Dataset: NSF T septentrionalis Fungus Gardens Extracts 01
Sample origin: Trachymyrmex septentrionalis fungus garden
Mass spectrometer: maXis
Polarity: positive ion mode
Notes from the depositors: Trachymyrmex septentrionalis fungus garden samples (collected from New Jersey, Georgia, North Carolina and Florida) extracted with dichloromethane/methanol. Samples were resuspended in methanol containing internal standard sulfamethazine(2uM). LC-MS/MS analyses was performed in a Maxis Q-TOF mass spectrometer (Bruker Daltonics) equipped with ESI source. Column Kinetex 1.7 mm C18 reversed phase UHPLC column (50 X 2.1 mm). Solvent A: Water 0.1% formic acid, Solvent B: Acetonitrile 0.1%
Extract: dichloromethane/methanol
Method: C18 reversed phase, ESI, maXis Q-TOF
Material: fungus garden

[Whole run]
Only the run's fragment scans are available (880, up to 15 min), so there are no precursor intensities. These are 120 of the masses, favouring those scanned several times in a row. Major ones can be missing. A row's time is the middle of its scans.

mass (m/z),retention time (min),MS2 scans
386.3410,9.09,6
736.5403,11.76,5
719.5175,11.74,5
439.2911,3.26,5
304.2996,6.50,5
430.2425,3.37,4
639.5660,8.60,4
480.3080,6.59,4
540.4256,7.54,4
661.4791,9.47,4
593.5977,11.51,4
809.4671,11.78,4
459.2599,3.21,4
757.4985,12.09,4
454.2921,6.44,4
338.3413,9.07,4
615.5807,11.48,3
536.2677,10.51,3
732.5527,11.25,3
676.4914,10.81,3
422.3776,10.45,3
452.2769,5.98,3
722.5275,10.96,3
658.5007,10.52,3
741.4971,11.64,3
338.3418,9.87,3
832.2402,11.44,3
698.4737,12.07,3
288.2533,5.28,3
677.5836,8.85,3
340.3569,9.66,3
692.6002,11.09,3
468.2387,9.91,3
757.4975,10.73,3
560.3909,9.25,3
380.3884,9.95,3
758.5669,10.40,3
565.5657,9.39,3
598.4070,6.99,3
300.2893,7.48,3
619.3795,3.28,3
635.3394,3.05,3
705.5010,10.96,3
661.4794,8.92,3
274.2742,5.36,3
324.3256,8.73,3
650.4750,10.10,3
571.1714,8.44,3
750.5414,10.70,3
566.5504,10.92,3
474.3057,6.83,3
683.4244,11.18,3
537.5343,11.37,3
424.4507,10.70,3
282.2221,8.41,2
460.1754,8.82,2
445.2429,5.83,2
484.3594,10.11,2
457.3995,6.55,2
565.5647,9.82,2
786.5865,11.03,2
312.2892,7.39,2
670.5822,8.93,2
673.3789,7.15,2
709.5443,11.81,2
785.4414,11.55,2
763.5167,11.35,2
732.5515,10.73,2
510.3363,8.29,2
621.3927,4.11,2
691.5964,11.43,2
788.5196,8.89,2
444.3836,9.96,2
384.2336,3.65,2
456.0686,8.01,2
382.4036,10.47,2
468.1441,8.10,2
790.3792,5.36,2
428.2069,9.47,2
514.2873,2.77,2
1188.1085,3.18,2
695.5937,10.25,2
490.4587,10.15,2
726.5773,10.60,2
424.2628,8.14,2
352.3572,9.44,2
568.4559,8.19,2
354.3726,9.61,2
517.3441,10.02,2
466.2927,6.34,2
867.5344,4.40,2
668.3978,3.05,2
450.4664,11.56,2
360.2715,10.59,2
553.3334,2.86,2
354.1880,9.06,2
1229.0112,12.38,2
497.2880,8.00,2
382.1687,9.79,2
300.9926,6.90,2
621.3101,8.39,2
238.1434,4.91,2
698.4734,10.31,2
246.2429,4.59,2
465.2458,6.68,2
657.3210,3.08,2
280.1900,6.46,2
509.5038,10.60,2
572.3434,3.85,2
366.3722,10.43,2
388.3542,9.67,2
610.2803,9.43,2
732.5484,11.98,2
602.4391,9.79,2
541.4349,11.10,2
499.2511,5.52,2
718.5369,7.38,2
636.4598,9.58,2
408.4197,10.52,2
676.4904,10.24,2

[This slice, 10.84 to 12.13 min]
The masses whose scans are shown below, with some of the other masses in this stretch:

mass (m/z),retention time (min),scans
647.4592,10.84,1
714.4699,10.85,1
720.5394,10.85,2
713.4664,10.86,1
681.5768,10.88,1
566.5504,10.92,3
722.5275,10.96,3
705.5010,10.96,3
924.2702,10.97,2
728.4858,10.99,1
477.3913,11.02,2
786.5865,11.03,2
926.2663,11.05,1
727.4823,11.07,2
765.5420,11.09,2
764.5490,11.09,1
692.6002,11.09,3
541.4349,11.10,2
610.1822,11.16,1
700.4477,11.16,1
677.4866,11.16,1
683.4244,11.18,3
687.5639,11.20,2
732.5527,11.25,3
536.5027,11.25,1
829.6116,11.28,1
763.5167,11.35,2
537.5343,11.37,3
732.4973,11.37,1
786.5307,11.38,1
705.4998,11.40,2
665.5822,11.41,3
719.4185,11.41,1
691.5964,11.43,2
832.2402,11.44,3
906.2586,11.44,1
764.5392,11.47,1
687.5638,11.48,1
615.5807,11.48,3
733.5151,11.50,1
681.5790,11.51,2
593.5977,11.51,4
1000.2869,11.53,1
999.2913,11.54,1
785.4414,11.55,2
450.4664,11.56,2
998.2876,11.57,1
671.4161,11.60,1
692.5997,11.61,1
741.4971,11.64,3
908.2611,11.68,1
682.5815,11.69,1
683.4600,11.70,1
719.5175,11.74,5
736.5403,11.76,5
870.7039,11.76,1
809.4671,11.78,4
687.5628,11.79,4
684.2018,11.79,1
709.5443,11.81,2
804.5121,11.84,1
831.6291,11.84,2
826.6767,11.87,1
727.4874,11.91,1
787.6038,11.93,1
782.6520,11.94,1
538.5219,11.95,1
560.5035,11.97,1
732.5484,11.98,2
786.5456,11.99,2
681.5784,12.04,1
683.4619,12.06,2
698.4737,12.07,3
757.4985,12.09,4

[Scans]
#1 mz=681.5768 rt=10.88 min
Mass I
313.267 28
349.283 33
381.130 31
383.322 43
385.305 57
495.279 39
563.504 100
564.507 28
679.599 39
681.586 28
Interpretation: Tentative composition C40H77N2O6+. This scan alone may not settle the call.

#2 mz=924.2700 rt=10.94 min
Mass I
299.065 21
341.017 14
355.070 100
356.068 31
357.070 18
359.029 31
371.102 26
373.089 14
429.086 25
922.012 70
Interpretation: Likely siloxane background ion.

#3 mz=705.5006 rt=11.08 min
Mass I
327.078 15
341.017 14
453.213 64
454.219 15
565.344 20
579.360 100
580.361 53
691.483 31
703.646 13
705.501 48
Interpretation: Tentative composition C45H70O4P+. This scan alone may not settle the call.

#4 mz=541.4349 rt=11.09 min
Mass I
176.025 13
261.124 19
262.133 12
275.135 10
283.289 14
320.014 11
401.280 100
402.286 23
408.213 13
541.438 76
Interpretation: Tentative composition C30H63NaO4P+. This scan alone may not settle the call.

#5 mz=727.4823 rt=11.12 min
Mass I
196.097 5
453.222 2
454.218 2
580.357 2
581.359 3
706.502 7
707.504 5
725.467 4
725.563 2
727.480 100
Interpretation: Tentative composition C45H69NaO4P+. This ion alone may not settle the call.

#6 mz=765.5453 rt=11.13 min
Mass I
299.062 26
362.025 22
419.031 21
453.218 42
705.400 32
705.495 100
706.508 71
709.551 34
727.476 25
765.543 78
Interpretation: Tentative composition C40H79NO10P+. The selected precursor is its M+1 isotope peak.

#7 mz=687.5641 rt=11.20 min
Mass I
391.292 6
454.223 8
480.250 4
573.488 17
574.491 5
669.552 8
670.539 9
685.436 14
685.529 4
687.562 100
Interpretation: The ion is C40H76N2NaO5+. This ion alone may not settle the call.

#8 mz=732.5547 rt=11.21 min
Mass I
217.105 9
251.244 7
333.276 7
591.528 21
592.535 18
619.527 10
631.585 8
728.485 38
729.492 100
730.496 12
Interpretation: Tentative composition C40H79NO8P+. Some main peaks are unassigned, so the spectrum may be mixed.

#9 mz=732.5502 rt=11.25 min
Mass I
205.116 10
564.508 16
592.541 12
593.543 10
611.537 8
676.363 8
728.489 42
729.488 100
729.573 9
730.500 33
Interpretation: The ion is C40H79NO8P+. This scan alone may not settle the call. Some main peaks are unassigned, so the spectrum may be mixed.

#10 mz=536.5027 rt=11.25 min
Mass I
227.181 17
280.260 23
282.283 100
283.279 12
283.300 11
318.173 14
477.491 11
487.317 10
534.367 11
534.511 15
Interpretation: Tentative composition C34H66NO3+. Some main peaks are unassigned, so the spectrum may be mixed.

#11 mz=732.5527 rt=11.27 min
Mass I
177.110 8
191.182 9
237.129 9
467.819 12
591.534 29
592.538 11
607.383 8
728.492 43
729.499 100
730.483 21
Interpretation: The ion is C40H79NO8P+. Some main peaks are unassigned, so the spectrum may be mixed.

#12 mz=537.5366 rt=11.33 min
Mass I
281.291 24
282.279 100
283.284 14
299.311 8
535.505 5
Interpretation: Ion C34H69N2O2+, likely [M+H]+ of C34H68N2O2; structure open. Class: Fatty Acyls.
Peak assignments: 282.279 C18H36NO+
Possible structures for C34H68N2O2 [M+H]+ (probability): 0.59 N-[2-(hexadecanoylamino)ethyl]hexadecanamide, CCCCCCCCCCCCCCCC(=O)NCCNC(=O)CCCCCCCCCCCCCCC | 0.41 none of these

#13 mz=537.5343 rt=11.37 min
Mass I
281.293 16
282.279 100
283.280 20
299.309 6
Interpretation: Tentatively N-[2-(hexadecanoylamino)ethyl]hexadecanamide, CCCCCCCCCCCCCCCC(=O)NCCNC(=O)CCCCCCCCCCCCCCC or a related isomer (C34H68N2O2, [M+H]+). Class: Fatty Acyls. This scan alone may not settle the call.
Peak assignments: 282.279 C18H36NO+

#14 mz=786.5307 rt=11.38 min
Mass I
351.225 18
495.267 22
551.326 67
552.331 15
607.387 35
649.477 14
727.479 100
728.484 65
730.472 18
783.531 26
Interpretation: Tentative composition C42H77NO10P+. This scan alone may not settle the call.

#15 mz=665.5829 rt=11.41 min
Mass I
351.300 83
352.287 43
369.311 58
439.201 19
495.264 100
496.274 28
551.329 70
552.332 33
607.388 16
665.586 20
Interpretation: Tentative composition C40H77N2O5+. This scan alone may not settle the call.

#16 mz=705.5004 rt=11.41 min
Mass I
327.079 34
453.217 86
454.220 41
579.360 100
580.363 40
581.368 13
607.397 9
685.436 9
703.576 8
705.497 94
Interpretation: Tentative composition C45H70O4P+.
Peak assignments: 453.217 C27H34O4P+ | 579.360 C36H52O4P+ | 705.497 C45H70O4P+ (precursor)
Possible structures for C45H69O4P [M+H]+ (probability): 0.09 tris(4-nonylphenyl) phosphate, CCCCCCCCCc1ccc(OP(=O)(Oc2ccc(CCCCCCCCC)cc2)Oc2ccc(CCCCCCCCC)cc2)cc1 | 0.04 tris(2-nonylphenyl) phosphate, CCCCCCCCCc1ccccc1OP(=O)(Oc1ccccc1CCCCCCCCC)Oc1ccccc1CCCCCCCCC | 0.87 none of these

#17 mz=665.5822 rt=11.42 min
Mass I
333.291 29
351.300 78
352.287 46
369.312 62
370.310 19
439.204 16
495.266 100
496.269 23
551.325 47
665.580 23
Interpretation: Tentative composition C40H77N2O5+. This scan alone may not settle the call.
Peak assignments: 333.291 C21H37N2O+ | 351.300 C21H39N2O2+ | 352.287 C24H36N2+• | 369.312 C21H41N2O3+ | 665.580 C40H77N2O5+ (precursor)

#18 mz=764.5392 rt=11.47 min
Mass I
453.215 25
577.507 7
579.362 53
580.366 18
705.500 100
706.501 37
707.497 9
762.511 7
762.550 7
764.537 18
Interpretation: Tentative composition C40H79NO10P+. This scan alone may not settle the call.

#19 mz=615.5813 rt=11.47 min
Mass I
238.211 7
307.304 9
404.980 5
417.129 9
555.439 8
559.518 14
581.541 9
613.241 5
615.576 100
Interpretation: Tentative composition C38H76N2NaO2+. This ion alone may not settle the call.

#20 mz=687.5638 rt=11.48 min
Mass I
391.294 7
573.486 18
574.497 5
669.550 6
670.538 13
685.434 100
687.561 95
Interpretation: Tentative composition C40H76N2NaO5+. This ion alone may not settle the call.

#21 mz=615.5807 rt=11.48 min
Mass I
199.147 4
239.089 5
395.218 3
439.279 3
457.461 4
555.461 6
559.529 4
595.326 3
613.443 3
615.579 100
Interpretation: Tentative composition C38H76N2NaO2+. This ion alone may not settle the call.

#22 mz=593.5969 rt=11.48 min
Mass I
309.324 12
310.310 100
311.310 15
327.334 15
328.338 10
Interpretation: Tentatively CCCCCCCCCCCCCCCCCC(=O)NCCNC(=O)CCCCCCCCCCCCCCCCC or a related isomer (C38H76N2O2, [M+H]+). This scan alone may not settle the call.
Peak assignments: 310.310 C20H40NO+

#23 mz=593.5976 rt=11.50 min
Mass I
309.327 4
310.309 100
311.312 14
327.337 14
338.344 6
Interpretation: Ion C38H77N2O2+, likely [M+H]+ of C38H76N2O2; structure open. This scan alone may not settle the call.
Peak assignments: 309.327 C20H41N2+ | 310.309 C20H40NO+ | 327.337 C20H43N2O+
Possible structures for C38H76N2O2 [M+H]+ (probability): 0.41 CCCCCCCCCCCCCCCCCC(=O)NCCNC(=O)CCCCCCCCCCCCCCCCC | 0.07 CC(C)CCCCCCCCCCCCCCC(=O)NCCNC(=O)CCCCCCCCCCCCCCC(C)C | 0.52 none of these

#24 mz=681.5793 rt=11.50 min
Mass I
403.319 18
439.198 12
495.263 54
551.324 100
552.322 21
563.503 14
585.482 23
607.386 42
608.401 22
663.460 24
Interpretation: Tentative composition C40H77N2O6+. This scan alone may not settle the call. Some main peaks are unassigned, so the spectrum may be mixed.

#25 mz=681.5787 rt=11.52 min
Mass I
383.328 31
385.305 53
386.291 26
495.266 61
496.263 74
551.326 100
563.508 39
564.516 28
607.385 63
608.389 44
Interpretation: Tentative composition C40H77N2O6+. This scan alone may not settle the call. Some main peaks are unassigned, so the spectrum may be mixed.

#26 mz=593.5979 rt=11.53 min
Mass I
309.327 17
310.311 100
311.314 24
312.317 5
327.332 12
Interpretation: Ion C38H77N2O2+, likely [M+H]+ of C38H76N2O2; structure open. This scan alone may not settle the call.
Peak assignments: 309.327 C20H41N2+ | 310.311 C20H40NO+
Possible structures for C38H76N2O2 [M+H]+ (probability): 0.35 CCCCCCCCCCCCCCCCCC(=O)NCCNC(=O)CCCCCCCCCCCCCCCCC | 0.04 CC(C)CCCCCCCCCCCCCCC(=O)NCCNC(=O)CCCCCCCCCCCCCCC(C)C | 0.61 none of these

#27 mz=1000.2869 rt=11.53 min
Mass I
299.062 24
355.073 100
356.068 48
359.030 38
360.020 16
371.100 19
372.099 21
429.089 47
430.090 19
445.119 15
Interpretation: Likely siloxane background ion.

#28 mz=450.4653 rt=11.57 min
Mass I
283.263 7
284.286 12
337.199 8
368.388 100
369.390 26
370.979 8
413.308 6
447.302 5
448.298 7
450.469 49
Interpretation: Ion C30H60NO+, likely [M+H]+ of C30H59NO; structure open. Class: Fatty Acyls. This scan alone may not settle the call.
Peak assignments: 368.388 C24H50NO+ (loss of C6H10) | 450.469 C30H60NO+ (precursor)

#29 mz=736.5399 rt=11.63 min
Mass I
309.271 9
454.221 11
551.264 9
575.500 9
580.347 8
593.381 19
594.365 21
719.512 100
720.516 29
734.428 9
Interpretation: Mass differences fit NH3 to 719.512. No confident formula. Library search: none.

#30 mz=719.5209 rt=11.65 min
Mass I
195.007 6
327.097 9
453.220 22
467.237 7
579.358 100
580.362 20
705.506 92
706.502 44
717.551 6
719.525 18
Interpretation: Tentative composition C39H76O9P+. This scan alone may not settle the call. Some main peaks are unassigned, so the spectrum may be mixed.

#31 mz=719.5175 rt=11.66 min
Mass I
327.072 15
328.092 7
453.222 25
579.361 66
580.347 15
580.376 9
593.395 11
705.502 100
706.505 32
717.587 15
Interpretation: Tentative composition C39H76O9P+. This scan alone may not settle the call.

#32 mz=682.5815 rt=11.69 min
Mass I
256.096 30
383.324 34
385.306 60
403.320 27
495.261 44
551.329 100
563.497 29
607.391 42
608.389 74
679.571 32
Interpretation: Tentative composition C37H80NO9+. The call may need more than this one scan. Some main peaks are unassigned, so the spectrum may be mixed.

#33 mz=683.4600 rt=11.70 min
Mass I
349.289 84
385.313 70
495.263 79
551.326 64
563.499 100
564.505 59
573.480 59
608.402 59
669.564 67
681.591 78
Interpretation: Tentative composition C36H69NaO8P+. This ion alone may not settle the call.

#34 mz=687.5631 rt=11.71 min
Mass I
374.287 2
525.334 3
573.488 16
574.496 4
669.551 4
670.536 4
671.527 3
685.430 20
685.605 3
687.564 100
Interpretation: Tentative composition C40H76N2NaO5+. This ion alone may not settle the call.

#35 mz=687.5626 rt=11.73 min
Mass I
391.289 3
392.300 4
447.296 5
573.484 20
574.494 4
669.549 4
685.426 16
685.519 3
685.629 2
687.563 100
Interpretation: Ion C40H76N2NaO5+, likely [M+Na]+ of C40H76N2O5; structure open. Class: Carboxylic acids and derivatives. This ion alone may not settle the call.
Peak assignments: 447.296 C24H42NNaO5+• | 573.484 C35H66NaO4+ | 687.563 C40H76N2NaO5+ (precursor)

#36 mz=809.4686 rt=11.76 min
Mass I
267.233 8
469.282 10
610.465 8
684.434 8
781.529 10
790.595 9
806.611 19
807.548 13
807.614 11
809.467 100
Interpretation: Tentative composition C41H70NaO14+. This scan alone may not settle the call.

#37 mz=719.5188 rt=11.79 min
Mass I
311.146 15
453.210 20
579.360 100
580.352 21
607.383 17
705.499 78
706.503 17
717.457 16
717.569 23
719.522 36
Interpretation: Tentative composition C39H76O9P+. This scan alone may not settle the call. Some main peaks are unassigned, so the spectrum may be mixed.

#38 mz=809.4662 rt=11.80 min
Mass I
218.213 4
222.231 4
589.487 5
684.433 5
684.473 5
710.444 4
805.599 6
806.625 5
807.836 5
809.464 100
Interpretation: Tentative composition C41H70NaO14+. This scan alone may not settle the call.

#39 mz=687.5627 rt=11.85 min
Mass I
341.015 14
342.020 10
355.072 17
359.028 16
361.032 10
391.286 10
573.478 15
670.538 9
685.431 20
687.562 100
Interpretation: The ion is C40H76N2NaO5+. This ion alone may not settle the call.

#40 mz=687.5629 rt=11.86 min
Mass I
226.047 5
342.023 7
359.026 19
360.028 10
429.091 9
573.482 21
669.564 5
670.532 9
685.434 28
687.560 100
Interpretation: Tentative composition C40H76N2NaO5+. This ion alone may not settle the call.

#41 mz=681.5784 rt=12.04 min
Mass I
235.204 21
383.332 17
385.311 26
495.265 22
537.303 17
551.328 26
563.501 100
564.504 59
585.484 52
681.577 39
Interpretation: Tentative composition C40H77N2O6+. This scan alone may not settle the call.

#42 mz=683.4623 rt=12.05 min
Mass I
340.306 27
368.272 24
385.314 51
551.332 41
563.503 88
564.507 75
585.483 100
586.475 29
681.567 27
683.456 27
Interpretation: Likely the lipid PA 33:1 (C36H69O8P, [M+Na]+).

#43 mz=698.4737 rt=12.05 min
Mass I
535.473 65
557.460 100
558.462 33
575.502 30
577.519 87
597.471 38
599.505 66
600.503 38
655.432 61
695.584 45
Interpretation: Tentative composition C38H69NO8P+.

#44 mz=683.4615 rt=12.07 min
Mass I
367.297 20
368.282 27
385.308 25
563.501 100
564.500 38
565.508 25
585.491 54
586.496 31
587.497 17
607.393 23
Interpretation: Tentative composition C36H69NaO8P+. This scan alone may not settle the call.

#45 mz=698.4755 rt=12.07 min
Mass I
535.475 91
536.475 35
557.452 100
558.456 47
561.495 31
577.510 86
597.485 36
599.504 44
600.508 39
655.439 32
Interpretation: Tentative composition C36H70NNaO8P+. This scan alone may not settle the call.

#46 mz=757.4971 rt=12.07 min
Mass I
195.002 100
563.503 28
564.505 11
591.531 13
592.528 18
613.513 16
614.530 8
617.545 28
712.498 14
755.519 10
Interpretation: Tentative composition C39H75NaO10P+.
Peak assignments: 195.002 C3H9NaO6P+ | 563.503 C36H67O4+ | 591.531 C36H72NaO4+ | 617.545 C38H74NaO4+

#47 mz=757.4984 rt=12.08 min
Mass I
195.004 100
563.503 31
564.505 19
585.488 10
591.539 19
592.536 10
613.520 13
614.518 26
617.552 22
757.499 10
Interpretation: Tentative composition C39H75NaO10P+. This scan alone may not settle the call.

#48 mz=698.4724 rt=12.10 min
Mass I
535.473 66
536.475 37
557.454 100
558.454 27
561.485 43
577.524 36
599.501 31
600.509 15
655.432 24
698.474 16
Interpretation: Ion C36H70NNaO8P+, likely [M+Na]+ of C36H70NO8P; structure open. Class: Glycerophospholipids.
Peak assignments: 535.473 C34H63O4+ | 557.454 C34H62NaO4+ | 561.485 C34H66NaO4+ | 655.432 C34H65NaO8P+ (loss of C2H5N) | 698.474 C36H70NNaO8P+ (precursor)

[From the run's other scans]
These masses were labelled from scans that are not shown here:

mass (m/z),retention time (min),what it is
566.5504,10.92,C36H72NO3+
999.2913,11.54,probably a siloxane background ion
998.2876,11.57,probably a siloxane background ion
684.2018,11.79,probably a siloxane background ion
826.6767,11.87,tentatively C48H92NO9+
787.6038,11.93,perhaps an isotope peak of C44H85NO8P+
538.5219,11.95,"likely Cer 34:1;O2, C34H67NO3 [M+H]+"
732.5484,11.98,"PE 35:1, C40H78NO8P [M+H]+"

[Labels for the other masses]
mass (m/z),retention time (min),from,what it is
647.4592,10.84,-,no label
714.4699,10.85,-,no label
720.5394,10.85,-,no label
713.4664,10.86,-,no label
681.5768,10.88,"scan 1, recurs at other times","tentatively C40H77N2O6+ (perhaps background, or a peak's tail)"
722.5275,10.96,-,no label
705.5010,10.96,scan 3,tentatively C45H70O4P+
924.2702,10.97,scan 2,probably a siloxane background ion
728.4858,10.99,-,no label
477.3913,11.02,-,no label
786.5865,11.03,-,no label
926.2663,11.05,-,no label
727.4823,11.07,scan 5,tentatively C45H69NaO4P+
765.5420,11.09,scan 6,perhaps an isotope peak of C40H79NO10P+
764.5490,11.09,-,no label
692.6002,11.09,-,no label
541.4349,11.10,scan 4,tentatively C30H63NaO4P+
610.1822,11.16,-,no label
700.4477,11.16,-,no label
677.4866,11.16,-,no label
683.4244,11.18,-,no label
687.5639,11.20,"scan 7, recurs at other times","probably C40H76N2NaO5+ (perhaps background, or a peak's tail)"
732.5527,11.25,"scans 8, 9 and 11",tentatively C40H79NO8P+ (the spectrum may be mixed)
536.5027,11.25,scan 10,tentatively C34H66NO3+ (the spectrum may be mixed)
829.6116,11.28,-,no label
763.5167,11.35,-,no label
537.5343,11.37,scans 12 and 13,"tentatively N-[2-(hexadecanoylamino)ethyl]hexadecanamide or an isomer, C34H68N2O2 [M+H]+, usually a lab contaminant"
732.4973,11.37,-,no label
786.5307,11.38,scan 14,tentatively C42H77NO10P+
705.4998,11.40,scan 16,tentatively C45H70O4P+
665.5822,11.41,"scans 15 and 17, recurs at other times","tentatively C40H77N2O5+ (perhaps background, or a peak's tail)"
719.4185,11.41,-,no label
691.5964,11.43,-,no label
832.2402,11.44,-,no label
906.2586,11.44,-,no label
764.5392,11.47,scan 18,tentatively C40H79NO10P+
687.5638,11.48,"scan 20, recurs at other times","tentatively C40H76N2NaO5+ (perhaps background, or a peak's tail)"
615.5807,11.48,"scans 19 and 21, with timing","probably [M+Na]+ of the molecule that gives 593.5977 (C38H76N2O2), usually a lab contaminant"
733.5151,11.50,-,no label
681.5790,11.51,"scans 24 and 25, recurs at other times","tentatively C40H77N2O6+ (the spectrum may be mixed) (perhaps background, or a peak's tail)"
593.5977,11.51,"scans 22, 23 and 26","tentatively CCCCCCCCCCCCCCCCCC(=O)NCCNC(=O)CCCCCCCCCCCCCCCCC or an isomer, C38H76N2O2 [M+H]+, usually a lab contaminant"
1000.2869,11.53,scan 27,probably a siloxane background ion
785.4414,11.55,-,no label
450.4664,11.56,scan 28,probably C30H59NO [M+H]+
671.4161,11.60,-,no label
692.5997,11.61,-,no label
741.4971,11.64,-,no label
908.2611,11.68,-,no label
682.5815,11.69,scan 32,tentatively C37H80NO9+ (the spectrum may be mixed)
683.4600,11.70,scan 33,tentatively C36H69NaO8P+
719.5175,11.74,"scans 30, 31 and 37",tentatively C39H76O9P+ (the spectrum may be mixed)
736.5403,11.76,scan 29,no label
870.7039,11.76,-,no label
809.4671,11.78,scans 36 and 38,tentatively C41H70NaO14+
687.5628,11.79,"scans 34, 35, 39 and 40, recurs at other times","probably C40H76N2O5 [M+Na]+ (perhaps background, or a peak's tail)"
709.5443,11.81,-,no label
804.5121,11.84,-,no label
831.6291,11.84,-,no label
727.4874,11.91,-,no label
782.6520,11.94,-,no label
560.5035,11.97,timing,probably [M+Na]+ of the molecule that gives 538.5219 (likely Cer 34:1;O2)
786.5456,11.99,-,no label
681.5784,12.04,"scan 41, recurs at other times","tentatively C40H77N2O6+ (perhaps background, or a peak's tail)"
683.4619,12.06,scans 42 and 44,"likely PA 33:1, C36H69O8P [M+Na]+"
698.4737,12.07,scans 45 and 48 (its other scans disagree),probably C36H70NO8P [M+Na]+
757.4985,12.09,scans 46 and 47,tentatively C39H75NaO10P+

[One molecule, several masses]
- At 11.51 min, 2 masses probably come from one molecule, tentatively CCCCCCCCCCCCCCCCCC(=O)NCCNC(=O)CCCCCCCCCCCCCCCCC or an isomer (C38H76N2O2), usually a lab contaminant: 593.5977 [M+H]+ and 615.5807 [M+Na]+.
- At 11.95 min, 2 masses probably come from one molecule, likely Cer 34:1;O2 (C34H67NO3): 538.5219 [M+H]+ and 560.5035 [M+Na]+.